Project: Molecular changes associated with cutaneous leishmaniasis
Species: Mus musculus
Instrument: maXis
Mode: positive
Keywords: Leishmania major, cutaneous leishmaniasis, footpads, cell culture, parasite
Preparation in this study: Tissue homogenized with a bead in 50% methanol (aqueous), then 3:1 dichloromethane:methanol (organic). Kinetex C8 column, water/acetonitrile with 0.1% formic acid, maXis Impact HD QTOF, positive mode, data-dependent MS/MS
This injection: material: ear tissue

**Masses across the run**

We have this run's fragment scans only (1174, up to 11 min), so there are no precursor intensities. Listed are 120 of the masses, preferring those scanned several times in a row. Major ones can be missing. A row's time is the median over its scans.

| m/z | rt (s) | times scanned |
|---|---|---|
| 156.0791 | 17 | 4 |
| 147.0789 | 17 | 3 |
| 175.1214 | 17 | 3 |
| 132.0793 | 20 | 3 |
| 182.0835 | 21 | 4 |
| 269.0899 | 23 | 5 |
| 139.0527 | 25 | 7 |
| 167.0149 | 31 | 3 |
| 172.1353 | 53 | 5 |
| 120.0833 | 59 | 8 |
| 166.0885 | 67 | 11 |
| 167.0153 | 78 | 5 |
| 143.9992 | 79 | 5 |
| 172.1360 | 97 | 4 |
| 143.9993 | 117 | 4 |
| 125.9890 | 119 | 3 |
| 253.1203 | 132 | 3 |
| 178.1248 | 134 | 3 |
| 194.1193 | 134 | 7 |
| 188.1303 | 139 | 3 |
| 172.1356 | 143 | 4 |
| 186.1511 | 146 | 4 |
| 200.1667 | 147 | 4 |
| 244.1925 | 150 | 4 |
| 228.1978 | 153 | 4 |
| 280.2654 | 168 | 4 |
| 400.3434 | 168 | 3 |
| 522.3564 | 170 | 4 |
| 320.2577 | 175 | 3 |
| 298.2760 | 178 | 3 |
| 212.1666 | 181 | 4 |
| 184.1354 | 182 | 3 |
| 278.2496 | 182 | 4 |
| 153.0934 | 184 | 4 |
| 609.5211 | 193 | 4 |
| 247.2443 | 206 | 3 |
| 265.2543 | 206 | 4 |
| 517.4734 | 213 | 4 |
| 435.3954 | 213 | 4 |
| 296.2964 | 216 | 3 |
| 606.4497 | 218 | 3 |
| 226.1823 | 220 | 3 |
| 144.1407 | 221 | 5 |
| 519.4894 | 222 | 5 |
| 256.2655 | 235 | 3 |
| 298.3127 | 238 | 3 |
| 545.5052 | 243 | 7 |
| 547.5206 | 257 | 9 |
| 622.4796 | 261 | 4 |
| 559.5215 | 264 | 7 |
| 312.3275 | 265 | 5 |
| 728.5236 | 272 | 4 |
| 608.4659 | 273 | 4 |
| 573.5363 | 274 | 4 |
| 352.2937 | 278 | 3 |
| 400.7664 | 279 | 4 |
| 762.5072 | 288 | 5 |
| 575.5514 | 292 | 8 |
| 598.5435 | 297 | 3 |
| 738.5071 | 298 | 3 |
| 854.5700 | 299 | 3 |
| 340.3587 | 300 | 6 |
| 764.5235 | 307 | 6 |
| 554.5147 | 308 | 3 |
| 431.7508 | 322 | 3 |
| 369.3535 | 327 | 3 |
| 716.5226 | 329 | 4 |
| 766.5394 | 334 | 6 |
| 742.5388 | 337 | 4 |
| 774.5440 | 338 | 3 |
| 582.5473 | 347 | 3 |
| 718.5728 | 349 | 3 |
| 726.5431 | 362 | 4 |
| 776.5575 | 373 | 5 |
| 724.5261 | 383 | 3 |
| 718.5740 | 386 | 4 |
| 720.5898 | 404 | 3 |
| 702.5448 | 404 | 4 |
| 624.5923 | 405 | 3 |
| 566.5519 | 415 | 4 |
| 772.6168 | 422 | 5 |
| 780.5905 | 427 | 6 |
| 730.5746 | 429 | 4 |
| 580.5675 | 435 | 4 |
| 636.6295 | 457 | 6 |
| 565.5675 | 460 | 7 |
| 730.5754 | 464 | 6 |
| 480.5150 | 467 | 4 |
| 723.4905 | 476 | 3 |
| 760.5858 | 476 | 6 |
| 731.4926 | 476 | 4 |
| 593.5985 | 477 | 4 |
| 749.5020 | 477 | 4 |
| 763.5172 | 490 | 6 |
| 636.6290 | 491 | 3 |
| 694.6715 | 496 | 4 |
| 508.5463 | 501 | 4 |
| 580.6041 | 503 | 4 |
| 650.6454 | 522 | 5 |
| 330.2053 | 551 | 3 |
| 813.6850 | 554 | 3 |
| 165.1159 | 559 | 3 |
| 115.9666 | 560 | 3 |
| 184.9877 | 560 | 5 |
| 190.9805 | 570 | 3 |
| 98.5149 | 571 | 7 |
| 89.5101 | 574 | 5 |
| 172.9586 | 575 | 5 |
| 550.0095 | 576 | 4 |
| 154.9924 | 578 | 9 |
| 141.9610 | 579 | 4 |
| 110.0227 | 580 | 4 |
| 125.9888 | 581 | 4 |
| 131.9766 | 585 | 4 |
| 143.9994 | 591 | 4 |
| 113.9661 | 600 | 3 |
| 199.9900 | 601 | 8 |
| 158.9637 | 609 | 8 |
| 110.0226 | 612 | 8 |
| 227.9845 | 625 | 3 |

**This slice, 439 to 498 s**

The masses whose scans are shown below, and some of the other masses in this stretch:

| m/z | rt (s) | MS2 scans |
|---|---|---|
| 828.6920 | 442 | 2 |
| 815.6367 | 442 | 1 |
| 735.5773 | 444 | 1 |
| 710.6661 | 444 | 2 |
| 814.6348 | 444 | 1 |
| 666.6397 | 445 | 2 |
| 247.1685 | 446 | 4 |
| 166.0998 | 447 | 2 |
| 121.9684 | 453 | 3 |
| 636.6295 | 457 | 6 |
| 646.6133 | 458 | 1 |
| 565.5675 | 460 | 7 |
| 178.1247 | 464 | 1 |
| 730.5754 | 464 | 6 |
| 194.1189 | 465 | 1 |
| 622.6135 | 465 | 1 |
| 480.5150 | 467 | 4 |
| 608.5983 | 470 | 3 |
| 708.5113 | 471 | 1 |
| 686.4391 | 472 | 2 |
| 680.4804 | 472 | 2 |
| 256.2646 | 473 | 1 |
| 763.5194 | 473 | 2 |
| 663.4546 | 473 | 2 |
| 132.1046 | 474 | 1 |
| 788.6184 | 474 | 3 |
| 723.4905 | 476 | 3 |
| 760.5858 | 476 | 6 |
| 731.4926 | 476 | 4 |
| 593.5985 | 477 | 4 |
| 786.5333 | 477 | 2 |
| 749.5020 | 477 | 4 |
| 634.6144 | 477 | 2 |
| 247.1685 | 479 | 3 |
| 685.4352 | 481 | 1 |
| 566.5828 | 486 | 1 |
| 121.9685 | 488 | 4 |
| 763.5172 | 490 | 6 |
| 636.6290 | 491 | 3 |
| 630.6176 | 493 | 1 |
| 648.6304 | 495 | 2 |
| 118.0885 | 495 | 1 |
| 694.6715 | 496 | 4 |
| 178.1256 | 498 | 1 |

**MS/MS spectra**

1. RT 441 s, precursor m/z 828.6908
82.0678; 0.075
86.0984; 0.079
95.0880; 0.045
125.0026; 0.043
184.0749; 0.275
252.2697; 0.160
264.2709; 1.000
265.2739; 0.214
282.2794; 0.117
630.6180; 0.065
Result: Lipid HexCer 42:1;O3 (C48H93NO9, [M+H]+); chains and positions are not fixed. This scan alone may not settle the call.
Fragment ions:
- m/z 630.6180 C42H80NO2+ (loss of C6H14O7)
- m/z 282.2794 C18H36NO+
- m/z 264.2709 C18H34N+
- m/z 252.2697 C17H34N+
- m/z 184.0749 C12H10NO+

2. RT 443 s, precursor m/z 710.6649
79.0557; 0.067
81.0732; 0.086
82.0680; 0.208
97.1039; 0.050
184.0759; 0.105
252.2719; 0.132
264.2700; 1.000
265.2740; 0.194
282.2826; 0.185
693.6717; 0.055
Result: A weak lead: Cer 44:1;O4, C44H87NO5, [M+H]+.
Fragment ions:
- m/z 282.2826 C18H36NO+
- m/z 264.2700 C18H34N+
- m/z 79.0557 C6H7+

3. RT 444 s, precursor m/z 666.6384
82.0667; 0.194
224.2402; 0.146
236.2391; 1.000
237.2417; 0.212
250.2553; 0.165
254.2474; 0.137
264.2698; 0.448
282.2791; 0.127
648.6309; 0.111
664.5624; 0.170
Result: C42H84NO4+; most likely C42H83NO4 as [M+H]+. No structure assigned.
Fragment ions:
- m/z 648.6309 C42H82NO3+ (loss of H2O)
- m/z 282.2791 C18H36NO+
- m/z 264.2698 C18H34N+
- m/z 254.2474 C16H32NO+
- m/z 250.2553 C17H32N+
- m/z 236.2391 C16H30N+
- m/z 82.0667 C5H8N+

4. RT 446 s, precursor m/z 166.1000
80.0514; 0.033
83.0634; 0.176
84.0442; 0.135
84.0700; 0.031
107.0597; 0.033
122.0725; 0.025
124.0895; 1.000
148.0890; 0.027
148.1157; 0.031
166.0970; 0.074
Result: C8H12N3O+; most likely C8H11N3O as [M+H]+. No structure assigned.

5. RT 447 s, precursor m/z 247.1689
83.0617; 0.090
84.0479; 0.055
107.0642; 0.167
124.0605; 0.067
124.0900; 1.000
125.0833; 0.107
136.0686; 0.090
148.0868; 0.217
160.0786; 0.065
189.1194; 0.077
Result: Best ion formula, uncertain: C12H19N6+. This scan alone may not settle the call. Some main peaks are unassigned, so the spectrum may be mixed.

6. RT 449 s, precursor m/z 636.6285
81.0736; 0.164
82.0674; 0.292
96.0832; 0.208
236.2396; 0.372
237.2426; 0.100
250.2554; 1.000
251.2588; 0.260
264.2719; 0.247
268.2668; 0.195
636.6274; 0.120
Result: C41H82NO3+; most likely C41H81NO3 as [M+H]+. No structure assigned.

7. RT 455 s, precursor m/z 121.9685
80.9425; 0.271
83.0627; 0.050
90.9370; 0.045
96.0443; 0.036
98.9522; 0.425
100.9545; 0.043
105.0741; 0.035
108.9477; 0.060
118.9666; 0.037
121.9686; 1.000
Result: Likely inorganic or metal-containing ion.

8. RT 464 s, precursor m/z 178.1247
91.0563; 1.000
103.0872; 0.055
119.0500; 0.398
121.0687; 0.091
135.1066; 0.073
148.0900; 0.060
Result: The ion is C11H16NO+. This scan alone may not settle the call. Some main peaks are unassigned, so the spectrum may be mixed.

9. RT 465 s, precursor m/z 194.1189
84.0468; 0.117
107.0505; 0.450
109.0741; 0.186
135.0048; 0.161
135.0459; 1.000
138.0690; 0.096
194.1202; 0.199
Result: Best ion formula, uncertain: C11H16NO2+.
Fragment ions:
- m/z 194.1202 C11H16NO2+ (precursor)
- m/z 135.0459 C8H7O2+ (loss of C3H9N)
- m/z 107.0505 C7H7O+ (loss of C4H9NO)

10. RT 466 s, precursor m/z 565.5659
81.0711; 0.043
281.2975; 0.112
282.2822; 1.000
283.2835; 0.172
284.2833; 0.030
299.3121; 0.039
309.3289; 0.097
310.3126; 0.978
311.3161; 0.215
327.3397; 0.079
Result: [M+H]+ of C36H72N2O2; probably N-[2-(hexadecanoylamino)ethyl]octadecanamide, CCCCCCCCCCCCCCCCCC(=O)NCCNC(=O)CCCCCCCCCCCCCCC or a near isomer.
Fragment ions:
- m/z 327.3397 C20H43N2O+
- m/z 310.3126 C20H40NO+
- m/z 309.3289 C20H41N2+
- m/z 282.2822 C18H36NO+
- m/z 281.2975 C18H37N2+
- m/z 81.0711 C6H9+

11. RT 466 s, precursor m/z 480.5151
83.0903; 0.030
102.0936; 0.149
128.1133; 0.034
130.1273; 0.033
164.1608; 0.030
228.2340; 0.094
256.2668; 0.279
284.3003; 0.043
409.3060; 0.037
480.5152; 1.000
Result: C32H66NO+; most likely C32H65NO as [M+H]+. No structure assigned.

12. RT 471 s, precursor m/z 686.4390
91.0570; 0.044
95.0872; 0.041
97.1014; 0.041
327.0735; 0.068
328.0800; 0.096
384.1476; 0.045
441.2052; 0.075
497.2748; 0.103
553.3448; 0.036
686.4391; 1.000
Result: By mass alone: 97.1014 C7H13+, 95.0872 C7H11+. Formula: undetermined. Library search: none.

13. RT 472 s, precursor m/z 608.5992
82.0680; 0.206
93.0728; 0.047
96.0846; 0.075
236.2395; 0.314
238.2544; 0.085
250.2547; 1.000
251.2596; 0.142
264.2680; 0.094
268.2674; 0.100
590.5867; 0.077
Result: C39H78NO3+; most likely C39H77NO3 as [M+H]+. No structure assigned.
Fragment ions:
- m/z 590.5867 C39H76NO2+ (loss of H2O)
- m/z 264.2680 C18H34N+
- m/z 250.2547 C17H32N+
- m/z 238.2544 C16H32N+
- m/z 236.2395 C16H30N+

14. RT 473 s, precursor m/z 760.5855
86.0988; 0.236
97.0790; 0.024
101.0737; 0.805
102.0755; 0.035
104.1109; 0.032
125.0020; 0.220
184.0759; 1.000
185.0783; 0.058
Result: PC 34:1, C42H82NO8P, [M+H]+; phosphatidylcholine by its class-specific fragments.
Fragment ions:
- m/z 184.0759 C12H10NO+

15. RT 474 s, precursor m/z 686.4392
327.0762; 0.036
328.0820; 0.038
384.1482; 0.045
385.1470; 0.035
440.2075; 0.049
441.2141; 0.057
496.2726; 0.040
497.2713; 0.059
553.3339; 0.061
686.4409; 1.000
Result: Formula: undetermined. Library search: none.

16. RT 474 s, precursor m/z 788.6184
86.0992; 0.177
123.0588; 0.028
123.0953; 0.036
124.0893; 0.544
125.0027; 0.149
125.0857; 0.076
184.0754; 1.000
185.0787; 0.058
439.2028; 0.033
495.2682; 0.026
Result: Level 3: PC 36:1 | C44H86NO8P | [M+H]+.

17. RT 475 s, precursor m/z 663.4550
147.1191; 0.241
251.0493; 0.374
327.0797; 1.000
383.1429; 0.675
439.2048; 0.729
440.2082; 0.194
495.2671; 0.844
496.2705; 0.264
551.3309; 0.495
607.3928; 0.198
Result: Tentative: Tris(2,4-di-tert-butylphenyl)phosphate (C42H63O4P, [M+H]+), c1c(C(C)(C)C)ccc(OP(=O)(Oc2ccc(C(C)(C)C)cc2C(C)(C)C)Oc2ccc(C(C)(C)C)cc2C(C)(C)C)c1C(C)(C)C, or a close isomer.
Fragment ions:
- m/z 607.3928 C38H56O4P+ (loss of C4H8)
- m/z 551.3309 C34H48O4P+ (loss of C8H16)
- m/z 495.2671 C30H40O4P+ (loss of C12H24)
- m/z 439.2048 C26H32O4P+
- m/z 383.1429 C22H24O4P+

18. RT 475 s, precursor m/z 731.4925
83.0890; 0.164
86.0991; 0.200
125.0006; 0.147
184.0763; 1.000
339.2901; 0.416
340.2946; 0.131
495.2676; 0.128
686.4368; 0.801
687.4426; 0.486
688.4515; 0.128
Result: Losses from the precursor: C2H7N to 686.4368. Formula: undetermined. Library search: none.

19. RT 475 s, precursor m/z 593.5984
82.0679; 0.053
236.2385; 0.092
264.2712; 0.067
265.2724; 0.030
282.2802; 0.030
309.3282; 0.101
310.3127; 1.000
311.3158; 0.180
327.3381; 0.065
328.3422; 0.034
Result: [M+H]+ of C38H76N2O2; a weak lead is CCCCCCCCCCCCCCCCCC(=O)NCCNC(=O)CCCCCCCCCCCCCCCCC or something close to it. Likely class: Fatty Acyls.
Fragment ions:
- m/z 327.3381 C20H43N2O+
- m/z 310.3127 C20H40NO+
- m/z 309.3282 C20H41N2+
- m/z 264.2712 C18H34N+
- m/z 236.2385 C16H30N+

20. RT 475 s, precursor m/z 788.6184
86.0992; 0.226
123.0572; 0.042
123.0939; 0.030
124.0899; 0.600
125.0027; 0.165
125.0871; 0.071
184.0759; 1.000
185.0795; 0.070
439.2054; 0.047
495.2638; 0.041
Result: phosphatidylcholine; PC 36:1; C44H86NO8P; [M+H]+. Sum composition; the individual chains are not resolved.
Fragment ions:
- m/z 184.0759 C12H10NO+

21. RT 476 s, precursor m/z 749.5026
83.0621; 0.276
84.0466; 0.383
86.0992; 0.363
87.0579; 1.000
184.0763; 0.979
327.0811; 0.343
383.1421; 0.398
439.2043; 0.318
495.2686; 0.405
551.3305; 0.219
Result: By mass alone: 83.0621 C4H7N2+. Formula: undetermined. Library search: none.

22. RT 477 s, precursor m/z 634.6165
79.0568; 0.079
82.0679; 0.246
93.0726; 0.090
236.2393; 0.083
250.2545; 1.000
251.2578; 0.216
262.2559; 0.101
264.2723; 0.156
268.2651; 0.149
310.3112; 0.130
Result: C41H80NO3+; most likely C41H79NO3 as [M+H]+. No structure assigned. Likely class: Sphingolipids.
Fragment ions:
- m/z 310.3112 C20H40NO+
- m/z 268.2651 C17H34NO+
- m/z 262.2559 C18H32N+
- m/z 250.2545 C17H32N+
- m/z 236.2393 C16H30N+

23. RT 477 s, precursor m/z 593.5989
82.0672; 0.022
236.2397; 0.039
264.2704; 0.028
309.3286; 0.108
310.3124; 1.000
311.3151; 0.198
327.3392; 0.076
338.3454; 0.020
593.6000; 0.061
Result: [M+H]+ of C38H76N2O2; a weak lead is CCCCCCCCCCCCCCCCCC(=O)NCCNC(=O)CCCCCCCCCCCCCCCCC or something close to it. Likely class: Fatty Acyls.
Fragment ions:
- m/z 593.6000 C38H77N2O2+ (precursor)
- m/z 327.3392 C20H43N2O+
- m/z 310.3124 C20H40NO+
- m/z 309.3286 C20H41N2+

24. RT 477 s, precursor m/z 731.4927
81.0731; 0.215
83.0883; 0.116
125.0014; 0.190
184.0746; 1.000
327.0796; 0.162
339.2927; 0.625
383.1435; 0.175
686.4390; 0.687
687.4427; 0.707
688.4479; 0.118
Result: Losses from the precursor: C2H7N to 686.4390. Formula: undetermined. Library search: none.

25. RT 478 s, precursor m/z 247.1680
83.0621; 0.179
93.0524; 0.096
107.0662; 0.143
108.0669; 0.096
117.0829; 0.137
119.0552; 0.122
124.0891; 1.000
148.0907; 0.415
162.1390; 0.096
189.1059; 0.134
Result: Best ion formula, uncertain: C12H19N6+. This scan alone may not settle the call. Some main peaks are unassigned, so the spectrum may be mixed.

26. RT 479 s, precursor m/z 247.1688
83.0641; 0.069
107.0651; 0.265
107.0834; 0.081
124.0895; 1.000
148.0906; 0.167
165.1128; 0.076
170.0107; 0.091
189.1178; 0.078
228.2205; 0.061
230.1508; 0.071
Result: Best ion formula, uncertain: C12H19N6+. This scan alone may not settle the call. Some main peaks are unassigned, so the spectrum may be mixed.

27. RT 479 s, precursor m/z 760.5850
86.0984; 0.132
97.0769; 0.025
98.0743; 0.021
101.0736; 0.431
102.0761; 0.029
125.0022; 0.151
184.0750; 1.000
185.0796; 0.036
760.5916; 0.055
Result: Fragments are those of a phosphatidylcholine. Mass fits PC 34:1, C42H82NO8P, as [M+H]+.

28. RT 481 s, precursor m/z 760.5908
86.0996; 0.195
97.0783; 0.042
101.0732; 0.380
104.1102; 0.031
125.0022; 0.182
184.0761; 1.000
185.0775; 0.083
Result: C42H83NO8P+; most likely C42H82NO8P as [M+H]+. No structure assigned. This scan alone may not settle the call.
Fragment ions:
- m/z 184.0761 C12H10NO+

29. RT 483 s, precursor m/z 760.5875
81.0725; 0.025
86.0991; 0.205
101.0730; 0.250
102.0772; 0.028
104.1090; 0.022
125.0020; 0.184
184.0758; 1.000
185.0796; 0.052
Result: PC 34:1, C42H82NO8P, [M+H]+; phosphatidylcholine by its class-specific fragments. Sum composition; the individual chains are not resolved.
Fragment ions:
- m/z 184.0758 C12H10NO+

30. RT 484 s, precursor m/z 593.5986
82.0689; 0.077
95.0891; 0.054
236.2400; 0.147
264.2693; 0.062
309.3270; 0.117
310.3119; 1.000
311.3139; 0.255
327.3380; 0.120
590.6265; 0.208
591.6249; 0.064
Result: C38H77N2O2+; most likely C38H76N2O2 as [M+H]+. No structure assigned.
Chance of each structure for C38H76N2O2 [M+H]+:
- CCCCCCCCCCCCCCCCCC(=O)NCCNC(=O)CCCCCCCCCCCCCCCCC: 0.43
- N-(2-aminoethyl)-N-octadecanoyloctadecanamide, CCCCCCCCCCCCCCCCCC(=O)N(CCN)C(=O)CCCCCCCCCCCCCCCCC: 0.12
- something else: 0.45
Fragment ions:
- m/z 327.3380 C20H43N2O+
- m/z 310.3119 C20H40NO+
- m/z 309.3270 C20H41N2+
- m/z 264.2693 C18H34N+
- m/z 236.2400 C16H30N+

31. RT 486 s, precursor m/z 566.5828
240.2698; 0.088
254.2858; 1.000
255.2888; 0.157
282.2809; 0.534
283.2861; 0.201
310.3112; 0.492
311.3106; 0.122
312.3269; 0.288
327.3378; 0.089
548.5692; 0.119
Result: Losses from the precursor: H2O to 548.5692. Candidate ion formulas, none certain: C37H76NO2+ 0.71. The first would be C37H75NO2 as [M+H]+. Assuming C37H76NO2+: fragments: 312.3269 C20H42NO+, 310.3112 C20H40NO+, 282.2809 C18H36NO+, 254.2858 C17H36N+, 240.2698 C16H34N+. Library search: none.

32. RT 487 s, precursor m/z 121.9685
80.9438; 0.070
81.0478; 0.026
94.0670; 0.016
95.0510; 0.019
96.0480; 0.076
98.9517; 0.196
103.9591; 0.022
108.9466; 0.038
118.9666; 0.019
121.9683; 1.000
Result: Likely inorganic or metal-containing ion.

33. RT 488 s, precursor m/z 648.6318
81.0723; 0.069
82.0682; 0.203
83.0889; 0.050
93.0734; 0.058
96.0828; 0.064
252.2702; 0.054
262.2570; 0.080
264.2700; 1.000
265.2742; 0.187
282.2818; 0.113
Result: Level 3: Cer 18:1;O2/24:1 | C42H81NO3 | [M+H]+.
Fragment ions:
- m/z 282.2818 C18H36NO+
- m/z 264.2700 C18H34N+
- m/z 252.2702 C17H34N+

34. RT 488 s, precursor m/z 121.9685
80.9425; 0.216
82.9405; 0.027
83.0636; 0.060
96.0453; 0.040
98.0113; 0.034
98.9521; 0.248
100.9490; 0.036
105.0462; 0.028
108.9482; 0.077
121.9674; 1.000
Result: Likely inorganic or metal-containing ion.

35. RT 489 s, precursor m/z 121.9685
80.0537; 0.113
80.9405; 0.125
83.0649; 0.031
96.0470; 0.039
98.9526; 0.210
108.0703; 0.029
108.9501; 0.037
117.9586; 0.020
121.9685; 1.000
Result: Likely inorganic or metal-containing ion.

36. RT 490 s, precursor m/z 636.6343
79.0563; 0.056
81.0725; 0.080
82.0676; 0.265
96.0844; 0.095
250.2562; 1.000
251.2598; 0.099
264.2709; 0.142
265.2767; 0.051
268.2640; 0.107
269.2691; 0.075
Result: The ion is C41H82NO3+. Some main peaks are unassigned, so the spectrum may be mixed.

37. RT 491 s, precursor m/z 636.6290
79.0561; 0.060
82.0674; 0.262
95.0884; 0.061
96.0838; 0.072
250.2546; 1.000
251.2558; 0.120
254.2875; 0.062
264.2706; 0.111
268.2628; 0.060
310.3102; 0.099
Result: C41H82NO3+; most likely C41H81NO3 as [M+H]+. No structure assigned.
Fragment ions:
- m/z 310.3102 C20H40NO+
- m/z 268.2628 C17H34NO+
- m/z 264.2706 C18H34N+
- m/z 250.2546 C17H32N+

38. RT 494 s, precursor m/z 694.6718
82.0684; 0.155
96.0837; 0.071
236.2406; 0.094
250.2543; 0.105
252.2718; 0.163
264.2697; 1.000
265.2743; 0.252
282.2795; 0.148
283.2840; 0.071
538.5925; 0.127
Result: C44H88NO4+; most likely C44H87NO4 as [M+H]+. No structure assigned.
Fragment ions:
- m/z 538.5925 C36H76NO+ (loss of C8H12O3)
- m/z 282.2795 C18H36NO+
- m/z 264.2697 C18H34N+
- m/z 250.2543 C17H32N+

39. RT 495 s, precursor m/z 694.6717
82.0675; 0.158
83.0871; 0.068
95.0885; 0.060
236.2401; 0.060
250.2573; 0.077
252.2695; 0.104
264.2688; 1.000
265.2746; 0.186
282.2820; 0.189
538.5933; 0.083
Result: C44H88NO4+; most likely C44H87NO4 as [M+H]+. No structure assigned.
Fragment ions:
- m/z 538.5933 C36H76NO+ (loss of C8H12O3)
- m/z 282.2820 C18H36NO+
- m/z 264.2688 C18H34N+
- m/z 252.2695 C17H34N+
- m/z 236.2401 C16H30N+
- m/z 83.0871 C6H11+

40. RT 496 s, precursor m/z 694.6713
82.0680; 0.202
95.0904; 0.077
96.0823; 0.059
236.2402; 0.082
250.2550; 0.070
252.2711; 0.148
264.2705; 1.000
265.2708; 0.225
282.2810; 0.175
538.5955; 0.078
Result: C44H88NO4+; most likely C44H87NO4 as [M+H]+. No structure assigned.
Fragment ions:
- m/z 538.5955 C36H76NO+ (loss of C8H12O3)
- m/z 282.2810 C18H36NO+
- m/z 264.2705 C18H34N+
- m/z 252.2711 C17H34N+
- m/z 250.2550 C17H32N+
- m/z 236.2402 C16H30N+
- m/z 96.0823 C6H10N+

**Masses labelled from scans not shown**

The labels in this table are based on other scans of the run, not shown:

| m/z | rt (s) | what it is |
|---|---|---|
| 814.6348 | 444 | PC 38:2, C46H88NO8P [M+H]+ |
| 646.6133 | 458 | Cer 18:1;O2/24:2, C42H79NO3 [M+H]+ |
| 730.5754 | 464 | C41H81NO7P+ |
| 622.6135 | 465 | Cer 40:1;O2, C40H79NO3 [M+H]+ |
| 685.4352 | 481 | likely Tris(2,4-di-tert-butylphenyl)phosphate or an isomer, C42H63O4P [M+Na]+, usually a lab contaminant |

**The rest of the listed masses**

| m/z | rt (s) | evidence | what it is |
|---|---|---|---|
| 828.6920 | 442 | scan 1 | likely HexCer 42:1;O3, C48H93NO9 [M+H]+ |
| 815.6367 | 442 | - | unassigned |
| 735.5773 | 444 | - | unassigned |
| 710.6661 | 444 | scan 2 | tentatively Cer 44:1;O4, C44H87NO5 [M+H]+ |
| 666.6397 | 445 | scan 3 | probably C42H83NO4 [M+H]+ |
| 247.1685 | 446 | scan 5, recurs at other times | tentatively C12H19N6+ (the spectrum may be mixed) (perhaps background, or a peak's tail) |
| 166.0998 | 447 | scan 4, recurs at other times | probably C8H11N3O [M+H]+ (perhaps background, or a peak's tail) |
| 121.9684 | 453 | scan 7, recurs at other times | probably an inorganic or metal-containing ion (perhaps background, or a peak's tail) |
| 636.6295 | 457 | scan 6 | probably C41H81NO3 [M+H]+ |
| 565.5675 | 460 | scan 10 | likely N-[2-(hexadecanoylamino)ethyl]octadecanamide or an isomer, C36H72N2O2 [M+H]+, usually a lab contaminant |
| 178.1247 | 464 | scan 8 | probably C11H16NO+ (the spectrum may be mixed) |
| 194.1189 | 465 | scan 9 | tentatively C11H16NO2+ |
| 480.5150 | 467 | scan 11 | probably C32H65NO [M+H]+ |
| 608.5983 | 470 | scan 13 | probably C39H77NO3 [M+H]+ |
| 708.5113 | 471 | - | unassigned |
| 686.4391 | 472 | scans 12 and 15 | unassigned |
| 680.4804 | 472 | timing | probably [M+NH4]+ of the molecule that gives 663.4546 (tentatively Tris(2,4-di-tert-butylphenyl)phosphate or an isomer), usually a lab contaminant |
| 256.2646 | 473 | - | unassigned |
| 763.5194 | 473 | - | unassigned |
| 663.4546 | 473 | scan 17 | tentatively Tris(2,4-di-tert-butylphenyl)phosphate or an isomer, C42H63O4P [M+H]+, usually a lab contaminant |
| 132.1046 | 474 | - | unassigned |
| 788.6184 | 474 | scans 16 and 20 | PC 36:1, C44H86NO8P [M+H]+ |
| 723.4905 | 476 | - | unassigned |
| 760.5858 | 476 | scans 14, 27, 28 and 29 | PC 34:1, C42H82NO8P [M+H]+ |
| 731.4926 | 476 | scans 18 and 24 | unassigned |
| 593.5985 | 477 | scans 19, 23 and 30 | tentatively CCCCCCCCCCCCCCCCCC(=O)NCCNC(=O)CCCCCCCCCCCCCCCCC or an isomer, C38H76N2O2 [M+H]+, usually a lab contaminant |
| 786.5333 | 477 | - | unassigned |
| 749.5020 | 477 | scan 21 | unassigned |
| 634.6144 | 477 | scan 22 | probably C41H79NO3 [M+H]+ |
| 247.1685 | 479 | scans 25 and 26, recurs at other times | tentatively C12H19N6+ (the spectrum may be mixed) (perhaps background, or a peak's tail) |
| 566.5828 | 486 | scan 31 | unassigned |
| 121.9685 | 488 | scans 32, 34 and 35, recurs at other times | probably an inorganic or metal-containing ion (perhaps background, or a peak's tail) |
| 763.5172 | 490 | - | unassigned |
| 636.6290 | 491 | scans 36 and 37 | probably C41H81NO3 [M+H]+ |
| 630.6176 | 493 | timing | probably [M+H-H2O]+ of the molecule that gives 648.6304 (Cer 18:1;O2/24:1) |
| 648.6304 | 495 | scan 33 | Cer 18:1;O2/24:1, C42H81NO3 [M+H]+ |
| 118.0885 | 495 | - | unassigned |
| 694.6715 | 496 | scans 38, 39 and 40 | probably C44H87NO4 [M+H]+ |
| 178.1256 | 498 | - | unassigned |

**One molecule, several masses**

- At 473 s, 2 masses probably come from one molecule, tentatively Tris(2,4-di-tert-butylphenyl)phosphate or an isomer (C42H63O4P), usually a lab contaminant: 663.4546 [M+H]+ and 680.4804 [M+NH4]+.
- At 495 s, 2 masses probably come from one molecule, Cer 18:1;O2/24:1 (C42H81NO3): 648.6304 [M+H]+ and 630.6176 [M+H-H2O]+.